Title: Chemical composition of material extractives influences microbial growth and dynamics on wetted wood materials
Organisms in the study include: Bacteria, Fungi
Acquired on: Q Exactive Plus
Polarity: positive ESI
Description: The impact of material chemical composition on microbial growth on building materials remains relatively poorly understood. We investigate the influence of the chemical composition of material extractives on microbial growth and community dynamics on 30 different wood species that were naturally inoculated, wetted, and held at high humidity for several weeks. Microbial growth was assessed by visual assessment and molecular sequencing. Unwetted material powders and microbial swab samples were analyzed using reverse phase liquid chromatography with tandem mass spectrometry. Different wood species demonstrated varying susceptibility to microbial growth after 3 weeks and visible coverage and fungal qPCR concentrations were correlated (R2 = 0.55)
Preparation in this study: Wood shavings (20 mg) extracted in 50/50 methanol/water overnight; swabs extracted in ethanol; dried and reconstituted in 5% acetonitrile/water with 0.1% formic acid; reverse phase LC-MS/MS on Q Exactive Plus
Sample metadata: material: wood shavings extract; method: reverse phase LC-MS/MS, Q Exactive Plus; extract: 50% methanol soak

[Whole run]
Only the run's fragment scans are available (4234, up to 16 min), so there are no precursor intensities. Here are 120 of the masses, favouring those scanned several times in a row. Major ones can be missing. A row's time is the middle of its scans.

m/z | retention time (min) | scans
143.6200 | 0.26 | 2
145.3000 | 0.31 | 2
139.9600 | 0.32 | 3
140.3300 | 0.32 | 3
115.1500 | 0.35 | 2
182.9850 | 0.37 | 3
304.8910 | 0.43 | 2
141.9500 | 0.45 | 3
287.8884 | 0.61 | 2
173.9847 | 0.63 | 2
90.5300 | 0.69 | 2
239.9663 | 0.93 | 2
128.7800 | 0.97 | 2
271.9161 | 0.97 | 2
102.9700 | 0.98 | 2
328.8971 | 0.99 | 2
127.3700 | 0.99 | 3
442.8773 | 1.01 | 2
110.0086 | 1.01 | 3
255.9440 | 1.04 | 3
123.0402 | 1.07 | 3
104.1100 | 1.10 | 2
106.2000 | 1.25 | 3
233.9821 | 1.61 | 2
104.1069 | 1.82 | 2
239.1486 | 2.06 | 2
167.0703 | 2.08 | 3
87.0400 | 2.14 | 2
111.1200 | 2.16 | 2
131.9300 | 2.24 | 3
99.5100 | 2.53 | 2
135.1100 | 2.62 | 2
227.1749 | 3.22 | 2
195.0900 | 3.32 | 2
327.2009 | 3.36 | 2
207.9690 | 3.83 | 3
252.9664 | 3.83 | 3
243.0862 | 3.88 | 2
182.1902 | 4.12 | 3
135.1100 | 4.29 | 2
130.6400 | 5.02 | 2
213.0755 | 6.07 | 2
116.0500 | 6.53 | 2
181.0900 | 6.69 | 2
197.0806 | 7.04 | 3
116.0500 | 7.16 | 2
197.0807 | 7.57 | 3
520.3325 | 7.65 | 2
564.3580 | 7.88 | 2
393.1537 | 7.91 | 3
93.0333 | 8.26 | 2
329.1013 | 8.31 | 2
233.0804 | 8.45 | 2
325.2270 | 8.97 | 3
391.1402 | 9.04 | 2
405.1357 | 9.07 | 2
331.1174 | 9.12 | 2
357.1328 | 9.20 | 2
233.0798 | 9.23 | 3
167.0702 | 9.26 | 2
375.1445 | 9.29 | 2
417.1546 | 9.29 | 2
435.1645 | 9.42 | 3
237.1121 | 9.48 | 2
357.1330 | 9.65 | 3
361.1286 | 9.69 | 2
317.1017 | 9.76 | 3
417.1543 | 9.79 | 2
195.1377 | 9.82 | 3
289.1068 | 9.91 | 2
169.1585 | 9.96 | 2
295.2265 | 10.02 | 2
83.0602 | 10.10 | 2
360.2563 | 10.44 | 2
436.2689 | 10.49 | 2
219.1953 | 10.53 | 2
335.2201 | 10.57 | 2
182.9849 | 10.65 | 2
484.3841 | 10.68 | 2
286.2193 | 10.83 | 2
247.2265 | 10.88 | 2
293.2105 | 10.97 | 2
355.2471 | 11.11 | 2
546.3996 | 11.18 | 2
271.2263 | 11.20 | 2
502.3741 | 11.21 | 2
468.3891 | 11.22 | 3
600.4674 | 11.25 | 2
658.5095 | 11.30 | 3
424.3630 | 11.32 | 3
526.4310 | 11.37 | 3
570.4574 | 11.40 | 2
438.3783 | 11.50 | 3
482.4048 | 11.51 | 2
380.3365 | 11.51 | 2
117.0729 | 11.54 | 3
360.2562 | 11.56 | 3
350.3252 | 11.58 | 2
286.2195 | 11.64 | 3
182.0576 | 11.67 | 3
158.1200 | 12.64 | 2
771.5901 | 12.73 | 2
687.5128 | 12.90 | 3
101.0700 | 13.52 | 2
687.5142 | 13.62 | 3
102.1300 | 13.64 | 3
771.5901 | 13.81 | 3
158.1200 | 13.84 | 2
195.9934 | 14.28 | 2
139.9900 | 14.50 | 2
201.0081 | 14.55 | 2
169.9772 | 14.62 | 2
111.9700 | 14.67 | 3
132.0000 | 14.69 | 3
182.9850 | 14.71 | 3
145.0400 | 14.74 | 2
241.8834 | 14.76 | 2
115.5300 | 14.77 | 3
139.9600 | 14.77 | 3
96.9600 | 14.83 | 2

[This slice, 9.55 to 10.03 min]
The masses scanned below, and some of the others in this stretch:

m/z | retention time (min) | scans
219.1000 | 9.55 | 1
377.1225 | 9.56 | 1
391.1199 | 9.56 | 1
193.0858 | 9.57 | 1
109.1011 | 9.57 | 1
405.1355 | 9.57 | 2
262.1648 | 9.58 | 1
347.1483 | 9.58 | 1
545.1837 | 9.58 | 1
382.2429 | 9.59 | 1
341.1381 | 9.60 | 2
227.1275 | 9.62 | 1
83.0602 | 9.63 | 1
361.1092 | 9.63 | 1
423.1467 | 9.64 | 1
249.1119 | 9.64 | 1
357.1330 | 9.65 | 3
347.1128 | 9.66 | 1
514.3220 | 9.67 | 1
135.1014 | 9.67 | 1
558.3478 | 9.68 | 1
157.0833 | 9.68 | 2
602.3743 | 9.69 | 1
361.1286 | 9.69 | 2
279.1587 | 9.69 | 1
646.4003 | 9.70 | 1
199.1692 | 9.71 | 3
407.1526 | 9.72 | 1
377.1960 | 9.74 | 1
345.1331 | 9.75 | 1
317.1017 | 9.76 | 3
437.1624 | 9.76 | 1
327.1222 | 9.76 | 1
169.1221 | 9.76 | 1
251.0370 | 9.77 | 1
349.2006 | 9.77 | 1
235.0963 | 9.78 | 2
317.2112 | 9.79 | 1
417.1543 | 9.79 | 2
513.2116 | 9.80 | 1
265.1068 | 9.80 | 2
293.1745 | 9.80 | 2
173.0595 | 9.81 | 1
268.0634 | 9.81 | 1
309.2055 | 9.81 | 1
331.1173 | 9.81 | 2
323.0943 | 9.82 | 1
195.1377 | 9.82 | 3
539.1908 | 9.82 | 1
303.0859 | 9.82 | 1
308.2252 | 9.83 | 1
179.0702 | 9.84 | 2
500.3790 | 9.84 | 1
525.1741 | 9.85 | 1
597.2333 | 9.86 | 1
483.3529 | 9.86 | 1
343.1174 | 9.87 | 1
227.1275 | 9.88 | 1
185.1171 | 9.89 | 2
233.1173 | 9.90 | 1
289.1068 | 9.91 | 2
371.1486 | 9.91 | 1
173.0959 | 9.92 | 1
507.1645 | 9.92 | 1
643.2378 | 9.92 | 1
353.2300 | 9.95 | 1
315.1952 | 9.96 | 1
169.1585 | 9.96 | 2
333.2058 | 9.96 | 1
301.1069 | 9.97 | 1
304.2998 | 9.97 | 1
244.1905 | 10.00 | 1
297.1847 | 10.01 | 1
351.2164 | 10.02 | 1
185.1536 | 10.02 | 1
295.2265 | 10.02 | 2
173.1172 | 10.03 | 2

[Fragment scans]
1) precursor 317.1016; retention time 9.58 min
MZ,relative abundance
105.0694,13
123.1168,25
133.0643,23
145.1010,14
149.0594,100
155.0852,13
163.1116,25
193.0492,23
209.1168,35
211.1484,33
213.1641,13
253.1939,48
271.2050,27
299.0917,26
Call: Ion formula probably C17H17O6+. (p = 0.84).
Peak assignments:
- 105.0694 C8H9+
- 133.0643 C9H9O+
- 145.1010 C11H13+
- 149.0594 C9H9O2+
- 155.0852 C12H11+
- 193.0492 C10H9O4+
- 299.0917 C17H15O5+

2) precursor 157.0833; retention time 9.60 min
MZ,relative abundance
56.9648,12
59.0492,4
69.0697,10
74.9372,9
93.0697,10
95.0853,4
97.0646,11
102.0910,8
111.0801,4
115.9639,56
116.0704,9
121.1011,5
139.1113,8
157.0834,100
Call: The ion is C6H14NaO3+. This ion alone may not settle the call.

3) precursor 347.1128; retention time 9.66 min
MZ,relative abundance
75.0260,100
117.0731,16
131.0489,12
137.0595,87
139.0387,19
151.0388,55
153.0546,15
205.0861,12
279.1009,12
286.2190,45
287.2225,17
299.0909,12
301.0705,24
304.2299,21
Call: Ion C18H19O7+, likely [M+H]+ of C18H18O7; structure open. A better scan would help confirm this. (p = 0.73).
Peak assignments:
- 131.0489 C9H7O+
- 137.0595 C8H9O2+
- 139.0387 C7H7O3+
- 151.0388 C8H7O3+
- 153.0546 C8H9O3+
- 205.0861 C12H13O3+
- 299.0909 C17H15O5+
- 301.0705 C16H13O6+

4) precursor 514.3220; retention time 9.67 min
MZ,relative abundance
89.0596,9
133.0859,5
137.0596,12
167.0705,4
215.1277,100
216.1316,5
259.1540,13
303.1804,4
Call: Ion C23H48NO11+, likely [M+NH4]+ of C23H44O11; structure open. (p = 0.86).
Structure candidates for C23H44O11 [M+NH4]+, most likely first:
- O=C(O)CCCCCCCC(=O)OCCOCCOCCOCCOCCOCCOCCO (in silico) 0.15
- O=C(CCCCCCCC(=O)OCCOCCOCCOCCO)OCCOCCOCCO (in silico) 0.07
- none of these 0.78
Peak assignments:
- 89.0596 C4H9O2+
- 133.0859 C6H13O3+
- 137.0596 C8H9O2+
- 215.1277 C11H19O4+
- 259.1540 C13H23O5+

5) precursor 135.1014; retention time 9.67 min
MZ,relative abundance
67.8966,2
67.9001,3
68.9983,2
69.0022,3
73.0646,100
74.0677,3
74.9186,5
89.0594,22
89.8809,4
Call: Ion C6H15O3+, likely [M+H]+ of C6H14O3; structure open. (p = 0.83). Likely class: Organooxygen compounds.
Structure candidates for C6H14O3 [M+H]+, most likely first:
- 2-(2-Ethoxyethoxy)ethanol, CCOCCOCCO 0.22
- none of these 0.78
Peak assignments:
- 73.0646 C4H9O+
- 89.0594 C4H9O2+

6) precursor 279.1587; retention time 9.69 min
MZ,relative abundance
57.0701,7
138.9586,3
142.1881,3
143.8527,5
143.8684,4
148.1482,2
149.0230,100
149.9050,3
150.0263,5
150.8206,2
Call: Ion formula probably C16H23O4+. This ion alone may not settle the call. (p = 0.63).
Peak assignments:
- 57.0701 C4H9+
- 149.0230 C8H5O3+

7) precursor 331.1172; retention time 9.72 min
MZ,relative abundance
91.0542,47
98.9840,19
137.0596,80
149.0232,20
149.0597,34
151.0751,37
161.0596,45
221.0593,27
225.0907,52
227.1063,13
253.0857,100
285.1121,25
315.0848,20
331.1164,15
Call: Ion C18H19O6+, likely [M+H]+ of C18H18O6; structure open. (p = 0.93).
Structure candidates for C18H18O6 [M+H]+, most likely first:
- 3,4-bis(4-hydroxy-3-methoxyphenyl)oxolan-2-one, COc1cc(C2COC(=O)C2c2ccc(O)c(OC)c2)ccc1O 0.11
- Ficusal, COc1cc(C2Oc3c(OC)cc(C=O)cc3C2CO)ccc1O 0.07
- COc1cc(O)cc(C2Oc3c(OC)cc(C=O)cc3C2CO)c1 0.05
- none of these 0.77
Peak assignments:
- 91.0542 C7H7+
- 137.0596 C8H9O2+
- 149.0232 C8H5O3+
- 149.0597 C9H9O2+
- 151.0751 C9H11O2+
- 161.0596 C10H9O2+
- 221.0593 C15H9O2+
- 225.0907 C15H13O2+
- 227.1063 C15H15O2+
- 253.0857 C16H13O3+
- 285.1121 C17H17O4+
- 315.0848 C17H15O6+
- 331.1164 precursor

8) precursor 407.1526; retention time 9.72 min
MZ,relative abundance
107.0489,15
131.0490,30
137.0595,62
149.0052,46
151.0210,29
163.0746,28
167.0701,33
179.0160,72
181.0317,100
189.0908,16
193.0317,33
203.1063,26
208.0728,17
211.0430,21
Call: Candidate ion formulas, none certain: C21H27O6S+ 0.28.

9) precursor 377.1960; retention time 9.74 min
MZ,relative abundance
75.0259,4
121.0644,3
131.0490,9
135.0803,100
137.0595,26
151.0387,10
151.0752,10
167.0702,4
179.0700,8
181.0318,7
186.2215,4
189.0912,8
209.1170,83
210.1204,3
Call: Likely Bisphenol A bis(2,3-dihydroxypropyl) ether, CC(C)(c1ccc(OCC(O)CO)cc1)c1ccc(OCC(O)CO)cc1 (C21H28O6, [M+H]+). (p = 0.80). Likely class: Benzene and substituted derivatives.
Structure candidates for C21H28O6 [M+H]+, most likely first:
- Bisphenol A bis(2,3-dihydroxypropyl) ether, CC(C)(c1ccc(OCC(O)CO)cc1)c1ccc(OCC(O)CO)cc1 0.80
- none of these 0.20
Peak assignments:
- 131.0490 C9H7O+
- 135.0803 C9H11O+
- 137.0595 C8H9O2+
- 151.0387 C8H7O3+
- 151.0752 C9H11O2+
- 179.0700 C10H11O3+
- 189.0912 C12H13O2+
- 209.1170 C12H17O3+ from *C(C)(C)c1ccc(OCC(O)CO)cc1

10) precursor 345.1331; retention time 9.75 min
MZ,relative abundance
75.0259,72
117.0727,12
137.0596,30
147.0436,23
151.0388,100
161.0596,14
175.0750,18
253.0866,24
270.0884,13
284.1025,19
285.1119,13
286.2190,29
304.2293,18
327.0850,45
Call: Ion formula probably C19H21O6+. A better scan would help confirm this. (p = 0.65).
Peak assignments:
- 137.0596 C8H9O2+
- 147.0436 C9H7O2+
- 151.0388 C8H7O3+
- 161.0596 C10H9O2+
- 175.0750 C11H11O2+
- 253.0866 C16H13O3+
- 285.1119 C17H17O4+

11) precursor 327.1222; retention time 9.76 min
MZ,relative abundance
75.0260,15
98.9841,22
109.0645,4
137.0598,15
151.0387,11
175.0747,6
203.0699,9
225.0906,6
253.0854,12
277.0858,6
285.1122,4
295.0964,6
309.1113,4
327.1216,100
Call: Ion C19H19O5+, likely [M+H]+ of C19H18O5; structure open. (p = 0.78).
Peak assignments:
- 109.0645 C7H9O+
- 137.0598 C8H9O2+
- 151.0387 C8H7O3+
- 175.0747 C11H11O2+
- 203.0699 C12H11O3+
- 225.0906 C15H13O2+
- 253.0854 C16H13O3+
- 277.0858 C18H13O3+
- 285.1122 C17H17O4+
- 295.0964 C18H15O4+
- 309.1113 C19H17O4+
- 327.1216 precursor

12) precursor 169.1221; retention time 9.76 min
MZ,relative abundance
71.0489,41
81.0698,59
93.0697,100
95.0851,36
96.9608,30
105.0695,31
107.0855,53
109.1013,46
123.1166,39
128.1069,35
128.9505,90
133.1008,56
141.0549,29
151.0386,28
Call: Ion C10H17O2+, likely [M+H]+ of C10H16O2; structure open. (p = 0.93).
Peak assignments:
- 71.0489 C4H7O+
- 81.0698 C6H9+
- 93.0697 C7H9+
- 95.0851 C7H11+
- 105.0695 C8H9+
- 107.0855 C8H11+
- 109.1013 C8H13+
- 123.1166 C9H15+
- 133.1008 C10H13+

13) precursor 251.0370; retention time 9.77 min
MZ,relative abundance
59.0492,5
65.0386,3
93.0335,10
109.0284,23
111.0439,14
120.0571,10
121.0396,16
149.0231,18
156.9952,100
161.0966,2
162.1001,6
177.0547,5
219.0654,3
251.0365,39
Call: Formula C12H10O4S, ion [M+H]+. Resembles Bisphenol S (O=S(=O)(c1ccc(O)cc1)c1ccc(O)cc1) but not peak for peak; possibly an isomer. Class: Benzenoids > Benzene and substituted derivatives.
Peak assignments:
- 65.0386 C5H5+
- 93.0335 C6H5O+
- 109.0284 C6H5O2+
- 111.0439 C6H7O2+
- 156.9952 C6H5O3S+
- 251.0365 precursor

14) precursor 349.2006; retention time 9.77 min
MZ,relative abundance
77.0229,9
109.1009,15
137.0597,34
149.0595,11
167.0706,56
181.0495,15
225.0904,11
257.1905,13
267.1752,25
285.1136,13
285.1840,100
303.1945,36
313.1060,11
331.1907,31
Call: Ion C20H29O5+, likely [M+H]+ of C20H28O5; structure open. (p = 0.87).
Peak assignments:
- 77.0229 C2H5O3+
- 109.1009 C8H13+
- 137.0597 C8H9O2+
- 149.0595 C9H9O2+
- 167.0706 C9H11O3+
- 181.0495 C9H9O4+
- 257.1905 C18H25O+
- 267.1752 C19H23O+
- 285.1840 C19H25O2+
- 303.1945 C19H27O3+
- 331.1907 C20H27O4+

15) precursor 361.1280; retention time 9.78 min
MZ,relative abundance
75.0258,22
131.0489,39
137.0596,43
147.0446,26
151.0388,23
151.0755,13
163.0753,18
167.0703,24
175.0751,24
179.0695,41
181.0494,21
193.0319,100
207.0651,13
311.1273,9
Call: Ion C19H21O7+, likely [M+H]+ of C19H20O7; structure open. (p = 0.76).
Peak assignments:
- 131.0489 C9H7O+
- 137.0596 C8H9O2+
- 147.0446 C9H7O2+
- 151.0388 C8H7O3+
- 151.0755 C9H11O2+
- 163.0753 C10H11O2+
- 167.0703 C9H11O3+
- 175.0751 C11H11O2+
- 179.0695 C10H11O3+
- 181.0494 C9H9O4+
- 207.0651 C11H11O4+

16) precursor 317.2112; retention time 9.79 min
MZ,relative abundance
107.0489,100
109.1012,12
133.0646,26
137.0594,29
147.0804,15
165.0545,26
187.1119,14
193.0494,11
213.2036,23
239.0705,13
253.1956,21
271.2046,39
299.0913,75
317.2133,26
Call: Ion C20H29O3+, likely [M+H]+ of C20H28O3; structure open. (p = 0.85).
Peak assignments:
- 107.0489 C7H7O+
- 109.1012 C8H13+
- 133.0646 C9H9O+
- 137.0594 C8H9O2+
- 147.0804 C10H11O+
- 165.0545 C9H9O3+
- 187.1119 C13H15O+
- 253.1956 C19H25+
- 271.2046 C19H27O+
- 317.2133 precursor

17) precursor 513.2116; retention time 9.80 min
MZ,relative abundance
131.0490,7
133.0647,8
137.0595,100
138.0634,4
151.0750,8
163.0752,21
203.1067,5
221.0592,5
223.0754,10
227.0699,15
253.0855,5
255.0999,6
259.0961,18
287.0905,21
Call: Ion C28H33O9+, likely [M+H]+ of C28H32O9; structure open. (p = 0.81).
Peak assignments:
- 131.0490 C9H7O+
- 133.0647 C9H9O+
- 137.0595 C8H9O2+
- 151.0750 C9H11O2+
- 163.0752 C10H11O2+
- 203.1067 C13H15O2+
- 221.0592 C15H9O2+
- 223.0754 C15H11O2+
- 227.0699 C14H11O3+
- 253.0855 C16H13O3+
- 255.0999 C16H15O3+
- 259.0961 C15H15O4+
- 287.0905 C16H15O5+

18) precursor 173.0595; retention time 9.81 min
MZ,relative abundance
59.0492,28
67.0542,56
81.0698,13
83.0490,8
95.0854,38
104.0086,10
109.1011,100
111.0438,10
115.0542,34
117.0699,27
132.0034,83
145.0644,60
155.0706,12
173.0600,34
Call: The ion is C11H9O2+.

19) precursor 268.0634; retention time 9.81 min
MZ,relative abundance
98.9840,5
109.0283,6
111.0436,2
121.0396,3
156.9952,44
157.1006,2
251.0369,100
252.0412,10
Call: Comes out with scan 13, and the two masses fit one molecule, C12H10O4S, as [M+H]+ there and [M+NH4]+ here. Likely Bisphenol S, O=S(=O)(c1ccc(O)cc1)c1ccc(O)cc1 (C12H10O4S, [M+NH4]+). (p = 0.75). Likely class: Benzene and substituted derivatives.
Structure candidates for C12H10O4S [M+NH4]+, most likely first:
- Bisphenol S, O=S(=O)(c1ccc(O)cc1)c1ccc(O)cc1 0.75
- none of these 0.25
Peak assignments:
- 109.0283 C6H5O2+
- 156.9952 C6H5O3S+ from *S(=O)(=O)c1ccc(O)cc1
- 251.0369 C12H11O4S+

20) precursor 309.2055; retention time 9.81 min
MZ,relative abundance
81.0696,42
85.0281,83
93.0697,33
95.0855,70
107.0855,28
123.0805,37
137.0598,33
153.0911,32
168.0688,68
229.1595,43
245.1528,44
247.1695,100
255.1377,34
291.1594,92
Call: Ion formula probably C18H29O4+. (p = 0.88).
Peak assignments:
- 81.0696 C6H9+
- 85.0281 C4H5O2+
- 93.0697 C7H9+
- 95.0855 C7H11+
- 107.0855 C8H11+
- 123.0805 C8H11O+
- 137.0598 C8H9O2+
- 153.0911 C9H13O2+
- 229.1595 C16H21O+
- 245.1528 C16H21O2+
- 247.1695 C16H23O2+

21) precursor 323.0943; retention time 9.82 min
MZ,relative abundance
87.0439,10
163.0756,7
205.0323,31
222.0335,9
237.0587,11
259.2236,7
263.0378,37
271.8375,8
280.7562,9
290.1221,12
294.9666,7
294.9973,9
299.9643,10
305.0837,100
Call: Candidate ion formulas, none certain: C16H19O5S+ 0.43. Losses from the precursor: H2O to 305.0837. By mass alone: 87.0439 C4H7O2+.

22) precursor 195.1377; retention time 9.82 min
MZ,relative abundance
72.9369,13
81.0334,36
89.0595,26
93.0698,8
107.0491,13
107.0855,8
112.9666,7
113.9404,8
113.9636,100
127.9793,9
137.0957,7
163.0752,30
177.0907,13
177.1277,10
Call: Ion C12H19O2+, likely [M+H]+ of C12H18O2; structure open. Some main peaks are unassigned, so the spectrum may be mixed.

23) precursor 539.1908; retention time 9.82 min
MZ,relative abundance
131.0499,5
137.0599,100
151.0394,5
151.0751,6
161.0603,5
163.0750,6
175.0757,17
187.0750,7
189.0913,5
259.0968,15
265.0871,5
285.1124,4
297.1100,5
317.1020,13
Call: Candidate ion formulas, none certain: C29H31O10+ 0.42.

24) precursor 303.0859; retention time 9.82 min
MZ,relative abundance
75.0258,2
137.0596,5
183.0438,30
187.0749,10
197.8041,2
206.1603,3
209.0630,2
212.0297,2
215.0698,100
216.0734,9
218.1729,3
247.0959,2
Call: [M+H]+ of C16H14O6; best candidate, uncertain: COc1cc(C=O)cc(-c2cc(C=O)cc(OC)c2O)c1O. (p = 0.68).
Structure candidates for C16H14O6 [M+H]+, most likely first:
- COc1cc(C=O)cc(-c2cc(C=O)cc(OC)c2O)c1O 0.68
- none of these 0.32
Peak assignments:
- 137.0596 C8H9O2+
- 183.0438 C12H7O2+
- 187.0749 C12H11O2+
- 215.0698 C13H11O3+

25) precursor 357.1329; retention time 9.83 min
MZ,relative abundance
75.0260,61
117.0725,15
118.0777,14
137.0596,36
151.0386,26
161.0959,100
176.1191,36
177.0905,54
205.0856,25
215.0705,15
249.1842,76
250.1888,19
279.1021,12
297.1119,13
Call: Ion C20H21O6+, likely [M+H]+ of C20H20O6; structure open. (p = 0.76).
Structure candidates for C20H20O6 [M+H]+, most likely first:
- Conidendrin, COc1cc(C2c3cc(O)c(OC)cc3CC3C(=O)OCC32)ccc1O 0.10
- Pluviatilol, COc1cc(C2OCC3C(c4ccc5c(c4)OCO5)OCC23)ccc1O 0.04
- none of these 0.86
Peak assignments:
- 137.0596 C8H9O2+
- 151.0386 C8H7O3+
- 161.0959 C11H13O+
- 177.0905 C11H13O2+
- 205.0856 C12H13O3+
- 215.0705 C13H11O3+
- 279.1021 C18H15O3+
- 297.1119 C18H17O4+

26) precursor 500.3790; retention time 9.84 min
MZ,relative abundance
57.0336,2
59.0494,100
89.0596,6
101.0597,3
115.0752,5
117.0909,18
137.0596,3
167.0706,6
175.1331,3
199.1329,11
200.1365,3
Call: [M+NH4]+ of C24H50O9; best candidate, uncertain: PPG (8), CC(O)COC(C)COC(C)COC(C)COC(C)COC(C)COC(C)COC(C)CO. (p = 0.69). Likely class: Organooxygen compounds.
Structure candidates for C24H50O9 [M+NH4]+, most likely first:
- PPG (8), CC(O)COC(C)COC(C)COC(C)COC(C)COC(C)COC(C)COC(C)CO 0.69
- CC(O)COC(C)COC(C)COC(C)COCC(C)OCC(C)OCC(C)OCC(C)O 0.06
- none of these 0.25
Peak assignments:
- 59.0494 C3H7O+
- 89.0596 C4H9O2+
- 115.0752 C6H11O2+
- 117.0909 C6H13O2+
- 167.0706 C9H11O3+
- 199.1329 C11H19O3+

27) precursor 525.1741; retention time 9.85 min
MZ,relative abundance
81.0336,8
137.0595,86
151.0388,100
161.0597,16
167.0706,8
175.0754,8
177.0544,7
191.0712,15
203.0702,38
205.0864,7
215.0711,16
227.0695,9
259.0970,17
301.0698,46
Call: Candidate ion formulas, none certain: C28H29O10+ 0.23.

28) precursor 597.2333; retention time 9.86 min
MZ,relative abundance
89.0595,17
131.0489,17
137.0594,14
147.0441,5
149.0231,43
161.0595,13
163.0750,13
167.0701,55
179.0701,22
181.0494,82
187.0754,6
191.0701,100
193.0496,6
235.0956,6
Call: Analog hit: HDPP-syringaresinol | COc1cc(C(=O)C(CO)Oc2c(OC)cc(C3OCC4C(c5cc(OC)c(O)c(OC)c5)OCC34)cc2OC)cc(OC)c1O | [M+H]+ | delta -46.0055 | -CH2O2. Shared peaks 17, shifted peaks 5. Ion C32H37O11+, neutral C32H36O11. Treat the relationship as a lead only.
Peak assignments:
- 131.0489 C9H7O+
- 137.0594 C8H9O2+
- 161.0595 C10H9O2+
- 163.0750 C10H11O2+
- 167.0701 C9H11O3+
- 179.0701 C10H11O3+
- 181.0494 C9H9O4+
- 187.0754 C12H11O2+
- 191.0701 C11H11O3+
- 235.0956 C13H15O4+

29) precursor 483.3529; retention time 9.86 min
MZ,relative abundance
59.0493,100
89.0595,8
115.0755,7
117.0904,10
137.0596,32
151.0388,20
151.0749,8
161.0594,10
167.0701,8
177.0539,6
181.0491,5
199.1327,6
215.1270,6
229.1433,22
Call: Appears at about the same time as scan 26, and together they fit one molecule, C24H50O9, as [M+NH4]+ there and [M+H]+ here. Likely PPG (8), CC(O)COC(C)COC(C)COC(C)COC(C)COC(C)COC(C)COC(C)CO (C24H50O9, [M+H]+). (p = 0.81).
Structure candidates for C24H50O9 [M+H]+, most likely first:
- PPG (8), CC(O)COC(C)COC(C)COC(C)COC(C)COC(C)COC(C)COC(C)CO 0.81
- CC(O)COC(C)COC(C)COC(C)COCC(C)OCC(C)OCC(C)OCC(C)O 0.03
- none of these 0.16
Peak assignments:
- 59.0493 C3H7O+
- 89.0595 C4H9O2+ from *COC(C)CO
- 115.0755 C6H11O2+
- 117.0904 C6H13O2+
- 137.0596 C8H9O2+
- 151.0388 C8H7O3+
- 151.0749 C9H11O2+
- 161.0594 C10H9O2+
- 167.0701 C9H11O3+
- 177.0539 C10H9O3+
- 181.0491 C9H9O4+
- 199.1327 C11H19O3+
- 215.1270 C11H19O4+
- 229.1433 C12H21O4+

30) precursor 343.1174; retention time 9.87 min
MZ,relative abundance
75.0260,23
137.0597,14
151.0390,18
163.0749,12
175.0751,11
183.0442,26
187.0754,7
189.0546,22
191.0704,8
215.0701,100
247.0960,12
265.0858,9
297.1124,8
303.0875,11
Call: Ion C19H19O6+, likely [M+H]+ of C19H18O6; structure open. (p = 0.78).
Peak assignments:
- 137.0597 C8H9O2+
- 151.0390 C8H7O3+
- 163.0749 C10H11O2+
- 175.0751 C11H11O2+
- 183.0442 C12H7O2+
- 187.0754 C12H11O2+
- 189.0546 C11H9O3+
- 191.0704 C11H11O3+
- 215.0701 C13H11O3+
- 247.0960 C14H15O4+
- 265.0858 C17H13O3+
- 297.1124 C18H17O4+
- 303.0875 C16H15O6+

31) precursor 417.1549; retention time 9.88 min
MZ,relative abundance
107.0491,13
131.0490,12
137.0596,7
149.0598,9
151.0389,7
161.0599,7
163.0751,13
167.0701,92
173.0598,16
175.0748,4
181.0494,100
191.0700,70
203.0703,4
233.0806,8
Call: The ion is C22H25O8+. (p = 1.00). Likely class: Furanoid lignans.
Peak assignments:
- 107.0491 C7H7O+
- 131.0490 C9H7O+
- 137.0596 C8H9O2+
- 149.0598 C9H9O2+
- 151.0389 C8H7O3+
- 161.0599 C10H9O2+
- 163.0751 C10H11O2+
- 167.0701 C9H11O3+
- 173.0598 C11H9O2+
- 181.0494 C9H9O4+
- 191.0700 C11H11O3+
- 233.0806 C13H13O4+

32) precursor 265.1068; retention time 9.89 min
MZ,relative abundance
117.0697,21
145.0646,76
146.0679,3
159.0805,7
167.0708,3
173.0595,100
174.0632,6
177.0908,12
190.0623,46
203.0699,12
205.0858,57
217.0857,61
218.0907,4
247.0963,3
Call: The ion is C14H17O5+. (p = 1.00).
Peak assignments:
- 117.0697 C9H9+
- 145.0646 C10H9O+
- 159.0805 C11H11O+
- 173.0595 C11H9O2+
- 177.0908 C11H13O2+
- 203.0699 C12H11O3+
- 205.0858 C12H13O3+
- 217.0857 C13H13O3+

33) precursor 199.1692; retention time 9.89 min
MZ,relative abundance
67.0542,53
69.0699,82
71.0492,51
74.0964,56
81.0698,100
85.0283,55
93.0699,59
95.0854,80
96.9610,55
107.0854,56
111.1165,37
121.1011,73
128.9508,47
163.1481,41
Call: Ion C12H23O2+, likely [M+H]+ of C12H22O2; structure open. (p = 0.92).
Peak assignments:
- 67.0542 C5H7+
- 69.0699 C5H9+
- 71.0492 C4H7O+
- 81.0698 C6H9+
- 85.0283 C4H5O2+
- 93.0699 C7H9+
- 95.0854 C7H11+
- 107.0854 C8H11+
- 111.1165 C8H15+
- 121.1011 C9H13+
- 163.1481 C12H19+

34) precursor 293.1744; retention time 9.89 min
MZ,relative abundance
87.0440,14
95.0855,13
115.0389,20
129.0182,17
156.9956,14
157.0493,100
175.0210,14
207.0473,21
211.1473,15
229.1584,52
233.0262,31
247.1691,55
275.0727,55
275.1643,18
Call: Ion C17H25O4+, likely [M+H]+ of C17H24O4; structure open. (p = 0.84).
Structure candidates for C17H24O4 [M+H]+, most likely first:
- Aquilarabietic acid K, CC1(C(=O)O)CCCC2(C)C3CCC(=O)CC3C(=O)CC12 0.21
- CC1(C(=O)O)CCCC2(C)C1CCC13OC1C(=O)CCC23 0.04
- none of these 0.75
Peak assignments:
- 87.0440 C4H7O2+
- 95.0855 C7H11+
- 115.0389 C5H7O3+
- 129.0182 C5H5O4+
- 157.0493 C7H9O4+
- 211.1473 C16H19+
- 229.1584 C16H21O+
- 247.1691 C16H23O2+
- 275.1643 C17H23O3+

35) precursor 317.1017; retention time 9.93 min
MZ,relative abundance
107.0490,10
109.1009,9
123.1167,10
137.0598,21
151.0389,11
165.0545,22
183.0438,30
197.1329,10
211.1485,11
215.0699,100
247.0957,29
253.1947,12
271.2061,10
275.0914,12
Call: Ion C17H17O6+, likely [M+H]+ of C17H16O6; structure open. (p = 0.91).
Peak assignments:
- 107.0490 C7H7O+
- 137.0598 C8H9O2+
- 151.0389 C8H7O3+
- 165.0545 C9H9O3+
- 183.0438 C12H7O2+
- 215.0699 C13H11O3+
- 247.0957 C14H15O4+
- 275.0914 C15H15O5+

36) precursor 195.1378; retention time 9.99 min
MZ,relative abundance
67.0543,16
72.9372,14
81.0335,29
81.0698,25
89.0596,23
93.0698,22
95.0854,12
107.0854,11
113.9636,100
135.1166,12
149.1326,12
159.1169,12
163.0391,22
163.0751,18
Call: The ion is C12H19O2+. (p = 1.00).
Peak assignments:
- 67.0543 C5H7+
- 81.0335 C5H5O+
- 81.0698 C6H9+
- 93.0698 C7H9+
- 95.0854 C7H11+
- 107.0854 C8H11+
- 135.1166 C10H15+
- 149.1326 C11H17+
- 159.1169 C12H15+

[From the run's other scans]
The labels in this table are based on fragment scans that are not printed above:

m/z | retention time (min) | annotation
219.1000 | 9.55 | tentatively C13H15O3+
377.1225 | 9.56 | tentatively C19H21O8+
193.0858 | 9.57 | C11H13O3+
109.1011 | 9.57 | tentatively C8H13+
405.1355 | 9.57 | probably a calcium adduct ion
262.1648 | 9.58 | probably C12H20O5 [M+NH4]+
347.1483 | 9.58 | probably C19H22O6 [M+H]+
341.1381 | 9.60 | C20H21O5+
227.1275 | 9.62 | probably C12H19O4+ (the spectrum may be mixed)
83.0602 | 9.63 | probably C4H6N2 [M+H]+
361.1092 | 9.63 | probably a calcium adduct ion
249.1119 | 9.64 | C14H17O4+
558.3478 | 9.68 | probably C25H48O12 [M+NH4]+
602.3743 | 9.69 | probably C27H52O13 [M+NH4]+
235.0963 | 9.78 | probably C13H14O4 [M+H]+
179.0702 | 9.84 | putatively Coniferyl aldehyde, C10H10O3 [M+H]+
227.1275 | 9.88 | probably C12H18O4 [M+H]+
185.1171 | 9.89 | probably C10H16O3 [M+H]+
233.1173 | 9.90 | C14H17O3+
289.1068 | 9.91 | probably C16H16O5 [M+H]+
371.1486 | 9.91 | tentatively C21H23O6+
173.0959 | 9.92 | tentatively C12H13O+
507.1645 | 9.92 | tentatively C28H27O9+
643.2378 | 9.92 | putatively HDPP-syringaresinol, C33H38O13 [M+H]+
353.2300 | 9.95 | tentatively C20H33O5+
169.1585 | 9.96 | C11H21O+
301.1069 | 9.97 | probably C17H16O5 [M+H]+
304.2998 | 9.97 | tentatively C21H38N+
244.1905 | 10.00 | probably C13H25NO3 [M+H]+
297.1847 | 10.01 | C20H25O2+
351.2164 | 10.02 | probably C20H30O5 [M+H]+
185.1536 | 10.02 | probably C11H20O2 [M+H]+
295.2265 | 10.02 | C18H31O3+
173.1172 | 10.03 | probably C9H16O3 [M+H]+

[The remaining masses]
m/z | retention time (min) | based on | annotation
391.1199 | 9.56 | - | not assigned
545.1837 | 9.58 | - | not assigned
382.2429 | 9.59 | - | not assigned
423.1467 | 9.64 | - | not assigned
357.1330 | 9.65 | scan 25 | probably C20H20O6 [M+H]+
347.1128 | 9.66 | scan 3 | probably C18H18O7 [M+H]+
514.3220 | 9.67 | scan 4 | probably C23H44O11 [M+NH4]+
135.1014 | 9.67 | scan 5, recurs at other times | probably C6H14O3 [M+H]+ (perhaps background, or a peak's tail)
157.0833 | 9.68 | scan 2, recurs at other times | probably C6H14NaO3+ (perhaps background, or a peak's tail)
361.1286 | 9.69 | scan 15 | probably C19H20O7 [M+H]+
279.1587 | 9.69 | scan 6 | tentatively C16H23O4+
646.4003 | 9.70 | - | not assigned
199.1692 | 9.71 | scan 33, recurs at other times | probably C12H22O2 [M+H]+ (perhaps background, or a peak's tail)
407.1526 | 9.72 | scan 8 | not assigned
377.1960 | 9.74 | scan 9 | likely Bisphenol A bis(2,3-dihydroxypropyl) ether, C21H28O6 [M+H]+, usually a lab contaminant
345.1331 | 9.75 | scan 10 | tentatively C19H21O6+
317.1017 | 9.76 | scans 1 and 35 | probably C17H16O6 [M+H]+
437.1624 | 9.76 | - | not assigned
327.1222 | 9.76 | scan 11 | probably C19H18O5 [M+H]+
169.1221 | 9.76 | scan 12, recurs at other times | probably C10H16O2 [M+H]+ (perhaps background, or a peak's tail)
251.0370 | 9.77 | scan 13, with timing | probably [M+H]+ of the molecule that gives 268.0634 (likely Bisphenol S), usually a lab contaminant
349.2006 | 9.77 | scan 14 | probably C20H28O5 [M+H]+
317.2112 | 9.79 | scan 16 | probably C20H28O3 [M+H]+
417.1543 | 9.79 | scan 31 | C22H25O8+
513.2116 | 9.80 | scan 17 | probably C28H32O9 [M+H]+
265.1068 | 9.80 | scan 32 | C14H17O5+
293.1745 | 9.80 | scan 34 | probably C17H24O4 [M+H]+
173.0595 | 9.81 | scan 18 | probably C11H9O2+
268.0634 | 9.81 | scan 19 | likely Bisphenol S, C12H10O4S [M+NH4]+, usually a lab contaminant
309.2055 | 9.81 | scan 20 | tentatively C18H29O4+
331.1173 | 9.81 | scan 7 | probably C18H18O6 [M+H]+
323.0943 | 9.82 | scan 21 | not assigned
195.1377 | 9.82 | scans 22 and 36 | probably C12H18O2 [M+H]+ (the spectrum may be mixed)
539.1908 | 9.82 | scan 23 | not assigned
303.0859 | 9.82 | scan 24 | tentatively COc1cc(C=O)cc(-c2cc(C=O)cc(OC)c2O)c1O, C16H14O6 [M+H]+
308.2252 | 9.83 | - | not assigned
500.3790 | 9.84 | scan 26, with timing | probably [M+NH4]+ of the molecule that gives 483.3529 (likely PPG (8)), usually a lab contaminant
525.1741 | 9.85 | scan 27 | not assigned
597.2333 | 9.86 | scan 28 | probably C32H36O11 [M+H]+
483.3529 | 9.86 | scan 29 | likely PPG (8), C24H50O9 [M+H]+, usually a lab contaminant
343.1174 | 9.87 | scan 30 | probably C19H18O6 [M+H]+
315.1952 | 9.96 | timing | probably [M+H-2H2O]+ of the molecule that gives 351.2164 (C20H30O5)
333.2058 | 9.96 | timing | probably [M+H-H2O]+ of the molecule that gives 351.2164 (C20H30O5)

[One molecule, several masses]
- At 9.81 min, 2 masses probably come from one molecule, likely Bisphenol S (C12H10O4S), usually a lab contaminant: 268.0634 [M+NH4]+ and 251.0370 [M+H]+.
- At 9.86 min, 2 masses probably come from one molecule, likely PPG (8) (C24H50O9), usually a lab contaminant: 483.3529 [M+H]+ and 500.3790 [M+NH4]+.
- At 10.02 min, 3 masses probably come from one molecule, C20H30O5: 351.2164 [M+H]+, 333.2058 [M+H-H2O]+ and 315.1952 [M+H-2H2O]+.